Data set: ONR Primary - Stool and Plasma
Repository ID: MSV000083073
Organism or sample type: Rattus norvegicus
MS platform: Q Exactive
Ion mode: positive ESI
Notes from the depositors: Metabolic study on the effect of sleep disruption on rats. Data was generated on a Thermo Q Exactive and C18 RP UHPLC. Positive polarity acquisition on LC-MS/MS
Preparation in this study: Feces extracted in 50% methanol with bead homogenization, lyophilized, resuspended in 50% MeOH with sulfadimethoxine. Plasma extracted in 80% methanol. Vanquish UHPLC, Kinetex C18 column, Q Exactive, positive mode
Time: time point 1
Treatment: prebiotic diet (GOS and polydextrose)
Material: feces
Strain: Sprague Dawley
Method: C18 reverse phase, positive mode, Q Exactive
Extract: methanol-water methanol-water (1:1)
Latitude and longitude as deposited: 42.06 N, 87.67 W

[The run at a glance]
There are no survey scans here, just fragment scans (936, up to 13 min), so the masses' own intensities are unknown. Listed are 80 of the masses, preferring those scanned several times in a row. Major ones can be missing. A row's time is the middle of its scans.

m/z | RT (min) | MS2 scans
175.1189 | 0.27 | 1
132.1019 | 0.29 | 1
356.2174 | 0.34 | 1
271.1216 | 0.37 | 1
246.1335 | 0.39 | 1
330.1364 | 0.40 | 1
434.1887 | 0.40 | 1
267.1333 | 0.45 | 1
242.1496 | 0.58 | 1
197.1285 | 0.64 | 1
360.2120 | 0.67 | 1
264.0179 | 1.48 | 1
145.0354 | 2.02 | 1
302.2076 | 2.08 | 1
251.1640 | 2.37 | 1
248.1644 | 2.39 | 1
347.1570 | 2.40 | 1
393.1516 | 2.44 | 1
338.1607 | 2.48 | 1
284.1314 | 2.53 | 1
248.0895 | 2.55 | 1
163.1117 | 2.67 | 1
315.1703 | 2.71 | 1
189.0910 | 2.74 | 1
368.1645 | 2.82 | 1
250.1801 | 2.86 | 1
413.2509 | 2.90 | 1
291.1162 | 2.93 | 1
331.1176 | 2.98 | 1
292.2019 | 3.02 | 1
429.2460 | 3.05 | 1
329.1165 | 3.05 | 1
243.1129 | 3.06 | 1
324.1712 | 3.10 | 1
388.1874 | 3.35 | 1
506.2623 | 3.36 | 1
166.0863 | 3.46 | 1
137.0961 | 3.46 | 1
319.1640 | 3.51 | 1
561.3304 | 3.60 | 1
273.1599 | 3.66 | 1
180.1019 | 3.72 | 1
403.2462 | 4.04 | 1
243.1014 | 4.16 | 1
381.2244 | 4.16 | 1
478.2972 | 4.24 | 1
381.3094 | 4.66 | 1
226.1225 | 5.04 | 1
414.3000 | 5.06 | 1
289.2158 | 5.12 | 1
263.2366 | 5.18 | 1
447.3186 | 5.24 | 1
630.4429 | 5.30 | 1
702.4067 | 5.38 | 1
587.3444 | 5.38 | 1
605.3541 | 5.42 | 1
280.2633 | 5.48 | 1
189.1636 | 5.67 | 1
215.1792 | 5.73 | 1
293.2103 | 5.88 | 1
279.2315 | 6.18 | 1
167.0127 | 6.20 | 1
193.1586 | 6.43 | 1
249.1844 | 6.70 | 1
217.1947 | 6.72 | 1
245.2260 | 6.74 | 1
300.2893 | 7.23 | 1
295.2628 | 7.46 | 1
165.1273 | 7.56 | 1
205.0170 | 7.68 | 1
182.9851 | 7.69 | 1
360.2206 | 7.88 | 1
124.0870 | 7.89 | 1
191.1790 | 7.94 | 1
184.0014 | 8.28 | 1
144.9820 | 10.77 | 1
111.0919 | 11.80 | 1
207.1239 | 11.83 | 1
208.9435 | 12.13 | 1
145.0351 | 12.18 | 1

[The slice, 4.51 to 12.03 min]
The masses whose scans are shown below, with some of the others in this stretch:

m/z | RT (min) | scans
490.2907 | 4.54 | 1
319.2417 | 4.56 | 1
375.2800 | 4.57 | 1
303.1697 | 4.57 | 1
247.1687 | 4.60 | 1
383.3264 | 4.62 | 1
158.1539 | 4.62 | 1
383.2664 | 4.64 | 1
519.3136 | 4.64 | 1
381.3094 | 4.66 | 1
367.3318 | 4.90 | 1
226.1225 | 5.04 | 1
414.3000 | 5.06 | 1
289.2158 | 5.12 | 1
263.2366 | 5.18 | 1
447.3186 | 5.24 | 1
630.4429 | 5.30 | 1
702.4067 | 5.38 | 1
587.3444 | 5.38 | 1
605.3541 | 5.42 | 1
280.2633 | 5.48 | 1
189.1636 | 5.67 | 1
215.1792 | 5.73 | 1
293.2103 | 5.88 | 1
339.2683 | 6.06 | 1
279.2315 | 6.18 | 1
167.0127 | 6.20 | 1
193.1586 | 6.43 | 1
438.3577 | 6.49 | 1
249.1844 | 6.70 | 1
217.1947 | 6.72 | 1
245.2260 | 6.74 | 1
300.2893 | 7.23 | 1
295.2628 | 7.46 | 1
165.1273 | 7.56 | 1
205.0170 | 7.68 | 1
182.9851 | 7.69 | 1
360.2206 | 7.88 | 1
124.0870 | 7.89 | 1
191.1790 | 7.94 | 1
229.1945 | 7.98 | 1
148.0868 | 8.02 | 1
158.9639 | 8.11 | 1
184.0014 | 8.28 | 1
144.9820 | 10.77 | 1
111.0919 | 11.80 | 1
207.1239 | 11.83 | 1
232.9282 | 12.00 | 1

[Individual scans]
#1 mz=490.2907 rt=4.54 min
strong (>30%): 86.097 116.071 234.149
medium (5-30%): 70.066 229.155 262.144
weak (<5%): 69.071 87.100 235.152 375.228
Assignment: Best ion formula, uncertain: C26H40N3O6+. Likely class: Carboxylic acids and derivatives.
Fragment ions: 70.066 C4H8N+; 86.097 C5H12N+; 116.071 C5H10NO2+; 229.155 C11H21N2O3+; 234.149 C14H20NO2+; 262.144 C15H20NO3+

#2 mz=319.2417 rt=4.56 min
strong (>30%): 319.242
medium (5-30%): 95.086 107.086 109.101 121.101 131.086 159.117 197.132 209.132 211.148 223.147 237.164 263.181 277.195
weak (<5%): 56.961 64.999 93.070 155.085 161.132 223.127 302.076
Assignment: Best ion formula, uncertain: C24H31+.
Fragment ions: 93.070 C7H9+; 95.086 C7H11+; 107.086 C8H11+; 109.101 C8H13+; 121.101 C9H13+ (loss of C15H18); 131.086 C10H11+ (loss of C14H20); 155.085 C12H11+ (loss of C12H20); 159.117 C12H15+ (loss of C12H16); 161.132 C12H17+ (loss of C12H14); 197.132 C15H17+ (loss of C9H14); 209.132 C16H17+ (loss of C8H14); 211.148 C16H19+ (loss of C8H12); 237.164 C18H21+ (loss of C6H10); 277.195 C21H25+ (loss of C3H6); 319.242 C24H31+ precursor

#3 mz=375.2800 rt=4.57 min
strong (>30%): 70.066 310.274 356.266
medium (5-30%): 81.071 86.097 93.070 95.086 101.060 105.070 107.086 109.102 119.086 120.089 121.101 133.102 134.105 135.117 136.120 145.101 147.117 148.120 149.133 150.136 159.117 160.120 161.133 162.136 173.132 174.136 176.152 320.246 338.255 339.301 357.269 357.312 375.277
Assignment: By mass alone: 161.133 C12H17+, 159.117 C12H15+, 149.133 C11H17+, 147.117 C11H15+, 145.101 C11H13+, 135.117 C10H15+, 133.102 C10H13+, 121.101 C9H13+, 119.086 C9H11+, 109.102 C8H13+, 107.086 C8H11+, 105.070 C8H9+, 101.060 C5H9O2+, 95.086 C7H11+, 93.070 C7H9+, 86.097 C5H12N+, 81.071 C6H9+. No confident formula. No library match.

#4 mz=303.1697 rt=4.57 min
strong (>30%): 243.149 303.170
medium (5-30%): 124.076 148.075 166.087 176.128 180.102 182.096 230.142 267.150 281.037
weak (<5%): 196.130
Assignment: Tentatively CCC1=C(C)C(=O)NC1=Cc1[nH]c(C)c(CCC(=O)O)c1C or a related isomer (C17H22N2O3, [M+H]+). Likely class: Tetrapyrroles and derivatives.
Ranked candidates for C17H22N2O3 [M+H]+: CCC1=C(C)C(=O)NC1=Cc1[nH]c(C)c(CCC(=O)O)c1C (29%); CCC1=C(CC)C(=Cc2[nH]cc(CCC(=O)O)c2C)NC1=O (5%); CCC1=C(C)C(=O)NC1=Cc1cc(C)c(CCCC(=O)O)[nH]1 (4%); not listed (62%)
Fragment ions: 124.076 C7H10NO+ (loss of C10H13NO2); 148.075 C9H10NO+ (loss of C8H13NO2); 166.087 C9H12NO2+ (loss of C8H11NO); 176.128 C8H18NO3+ (loss of C9H5N); 180.102 C10H14NO2+ (loss of C7H9NO); 182.096 C13H12N+ (loss of C4H11NO3); 230.142 C14H18N2O+•; 243.149 C15H19N2O+ (loss of C2H4O2); 267.150 C17H19N2O+ (loss of 2 H2O); 303.170 C17H23N2O3+ precursor

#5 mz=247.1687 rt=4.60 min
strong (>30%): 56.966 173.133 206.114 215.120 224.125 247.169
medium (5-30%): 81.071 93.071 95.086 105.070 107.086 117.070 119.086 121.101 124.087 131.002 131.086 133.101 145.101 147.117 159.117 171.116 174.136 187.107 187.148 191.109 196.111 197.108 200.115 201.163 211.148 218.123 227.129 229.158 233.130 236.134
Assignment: Composition C16H23O2+; not identified further.

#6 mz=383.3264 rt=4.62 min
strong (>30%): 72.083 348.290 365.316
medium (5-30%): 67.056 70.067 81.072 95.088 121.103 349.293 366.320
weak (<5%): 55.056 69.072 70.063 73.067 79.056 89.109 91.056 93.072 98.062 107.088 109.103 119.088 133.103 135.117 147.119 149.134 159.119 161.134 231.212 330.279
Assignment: Best ion formula, uncertain: C22H43N2O3+. This ion alone may not settle the call.
Fragment ions: 330.279 C22H36NO+ (loss of 2 H2O + NH3); 348.290 C22H38NO2+ (loss of H2O + NH3); 365.316 C22H41N2O2+ (loss of H2O)

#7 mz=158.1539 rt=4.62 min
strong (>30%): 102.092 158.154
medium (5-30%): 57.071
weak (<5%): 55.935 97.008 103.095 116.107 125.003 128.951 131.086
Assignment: Likely formula C9H19NO ([M+H]+, ion C9H20NO+). This scan alone may not settle the call.
Fragment ions: 57.071 C4H9+ (loss of C5H11NO); 102.092 C5H12NO+ (loss of C4H8); 158.154 C9H20NO+ precursor

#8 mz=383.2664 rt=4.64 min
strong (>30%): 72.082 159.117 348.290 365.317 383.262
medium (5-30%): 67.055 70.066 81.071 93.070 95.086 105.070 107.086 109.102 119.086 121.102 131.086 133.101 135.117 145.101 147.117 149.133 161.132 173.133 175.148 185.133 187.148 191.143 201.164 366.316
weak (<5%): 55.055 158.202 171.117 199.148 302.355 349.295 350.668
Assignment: By mass alone: 173.133 C13H17+, 171.117 C13H15+, 161.132 C12H17+, 159.117 C12H15+, 149.133 C11H17+, 147.117 C11H15+, 135.117 C10H15+, 133.101 C10H13+, 131.086 C10H11+, 121.102 C9H13+, 119.086 C9H11+, 109.102 C8H13+, 107.086 C8H11+, 105.070 C8H9+, 95.086 C7H11+, 93.070 C7H9+, 81.071 C6H9+. No confident formula. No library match.

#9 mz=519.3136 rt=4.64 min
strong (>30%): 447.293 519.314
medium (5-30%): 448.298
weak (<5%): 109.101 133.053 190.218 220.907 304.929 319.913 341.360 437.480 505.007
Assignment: Best ion formula, uncertain: C24H48NaO10+. This scan alone may not settle the call.
Fragment ions: 109.101 C8H13+; 447.293 C21H44NaO8+ (loss of C3H4O2); 519.314 C24H48NaO10+ precursor

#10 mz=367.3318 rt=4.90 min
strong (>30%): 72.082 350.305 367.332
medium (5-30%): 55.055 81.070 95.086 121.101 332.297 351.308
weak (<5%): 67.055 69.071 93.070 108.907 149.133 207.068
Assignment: Composition C22H43N2O2+; not identified further.
Fragment ions: 55.055 C4H7+; 67.055 C5H7+; 69.071 C5H9+; 72.082 C4H10N+; 81.070 C6H9+; 93.070 C7H9+; 95.086 C7H11+; 121.101 C9H13+; 149.133 C11H17+; 350.305 C22H40NO2+ (loss of NH3); 367.332 C22H43N2O2+ precursor

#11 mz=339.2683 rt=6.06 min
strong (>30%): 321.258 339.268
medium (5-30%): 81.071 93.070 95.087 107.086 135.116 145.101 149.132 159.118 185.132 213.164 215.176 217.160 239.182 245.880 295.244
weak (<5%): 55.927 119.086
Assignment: Best ion formula, uncertain: C24H35O+.
Ranked candidates for C24H34O [M+H]+: CC12CCC3C(CCC4CC(=C5C=CC=C5)CCC43C)C1CCC2O (19%); not listed (81%)
Fragment ions: 81.071 C6H9+; 93.070 C7H9+; 95.087 C7H11+; 107.086 C8H11+; 119.086 C9H11+; 135.116 C10H15+; 145.101 C11H13+ (loss of C13H22O); 149.132 C11H17+ (loss of C13H18O); 159.118 C12H15+ (loss of C12H20O); 185.132 C14H17+ (loss of C10H18O); 213.164 C16H21+ (loss of C8H14O); 295.244 C22H31+ (loss of C2H4O); 321.258 C24H33+ (loss of H2O); 339.268 C24H35O+ precursor

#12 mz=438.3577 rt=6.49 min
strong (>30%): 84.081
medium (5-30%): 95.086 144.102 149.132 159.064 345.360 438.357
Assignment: Best ion formula, uncertain: C26H48NO4+.
Fragment ions: 84.081 C5H10N+; 95.086 C7H11+; 144.102 C7H14NO2+; 149.132 C11H17+; 438.357 C26H48NO4+ precursor

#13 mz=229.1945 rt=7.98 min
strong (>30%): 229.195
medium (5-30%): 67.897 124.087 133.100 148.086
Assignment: Composition C17H25+; not identified further. This scan alone may not settle the call.

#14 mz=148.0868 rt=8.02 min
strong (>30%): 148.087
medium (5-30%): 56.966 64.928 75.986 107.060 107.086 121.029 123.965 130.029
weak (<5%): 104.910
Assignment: Best ion formula, uncertain: C8H10N3+.

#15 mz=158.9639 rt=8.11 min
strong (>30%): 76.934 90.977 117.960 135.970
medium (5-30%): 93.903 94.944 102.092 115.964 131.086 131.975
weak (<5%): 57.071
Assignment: Reads as salt cluster ion.

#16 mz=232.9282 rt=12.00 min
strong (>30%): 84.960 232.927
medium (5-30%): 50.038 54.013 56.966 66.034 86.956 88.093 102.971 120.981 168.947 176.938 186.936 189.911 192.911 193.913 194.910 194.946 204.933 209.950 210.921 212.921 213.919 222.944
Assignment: Reads as inorganic or metal-containing ion.

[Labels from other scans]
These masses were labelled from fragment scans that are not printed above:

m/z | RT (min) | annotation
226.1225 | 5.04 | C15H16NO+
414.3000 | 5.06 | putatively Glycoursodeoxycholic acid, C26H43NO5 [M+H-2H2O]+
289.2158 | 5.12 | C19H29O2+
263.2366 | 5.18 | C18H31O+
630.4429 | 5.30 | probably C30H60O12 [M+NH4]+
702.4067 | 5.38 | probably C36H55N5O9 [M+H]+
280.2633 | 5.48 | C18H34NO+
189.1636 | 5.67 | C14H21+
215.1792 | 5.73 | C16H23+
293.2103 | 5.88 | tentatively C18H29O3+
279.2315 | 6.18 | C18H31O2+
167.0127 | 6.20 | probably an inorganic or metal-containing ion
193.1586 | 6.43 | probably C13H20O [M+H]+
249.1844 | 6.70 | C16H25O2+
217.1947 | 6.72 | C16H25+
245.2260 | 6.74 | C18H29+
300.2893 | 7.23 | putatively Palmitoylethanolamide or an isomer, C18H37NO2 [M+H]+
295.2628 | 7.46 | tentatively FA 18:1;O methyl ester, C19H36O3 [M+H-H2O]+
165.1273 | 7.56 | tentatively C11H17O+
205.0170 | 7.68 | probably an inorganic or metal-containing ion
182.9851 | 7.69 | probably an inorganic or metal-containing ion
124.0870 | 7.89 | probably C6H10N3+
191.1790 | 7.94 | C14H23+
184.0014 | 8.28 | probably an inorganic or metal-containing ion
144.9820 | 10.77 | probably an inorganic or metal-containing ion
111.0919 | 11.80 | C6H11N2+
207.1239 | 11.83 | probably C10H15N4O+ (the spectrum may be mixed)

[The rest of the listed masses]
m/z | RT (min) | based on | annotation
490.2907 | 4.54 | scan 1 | tentatively C26H40N3O6+
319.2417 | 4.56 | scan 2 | tentatively C24H31+
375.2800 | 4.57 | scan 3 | unlabelled
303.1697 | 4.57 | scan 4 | tentatively CCC1=C(C)C(=O)NC1=Cc1[nH]c(C)c(CCC(=O)O)c1C or an isomer, C17H22N2O3 [M+H]+
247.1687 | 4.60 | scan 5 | probably C16H23O2+
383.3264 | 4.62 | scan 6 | tentatively C22H43N2O3+
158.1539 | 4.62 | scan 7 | probably C9H19NO [M+H]+
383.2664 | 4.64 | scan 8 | unlabelled
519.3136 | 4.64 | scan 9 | tentatively C24H48NaO10+
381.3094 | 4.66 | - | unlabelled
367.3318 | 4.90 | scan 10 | C22H43N2O2+
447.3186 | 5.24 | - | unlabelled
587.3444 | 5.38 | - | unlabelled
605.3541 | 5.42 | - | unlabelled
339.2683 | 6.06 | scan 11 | tentatively C24H35O+
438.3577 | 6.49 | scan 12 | tentatively C26H48NO4+
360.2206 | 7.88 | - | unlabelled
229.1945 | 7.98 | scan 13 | probably C17H25+
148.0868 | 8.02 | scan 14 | tentatively C8H10N3+
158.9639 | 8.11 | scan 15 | probably a salt cluster ion
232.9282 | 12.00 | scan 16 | probably an inorganic or metal-containing ion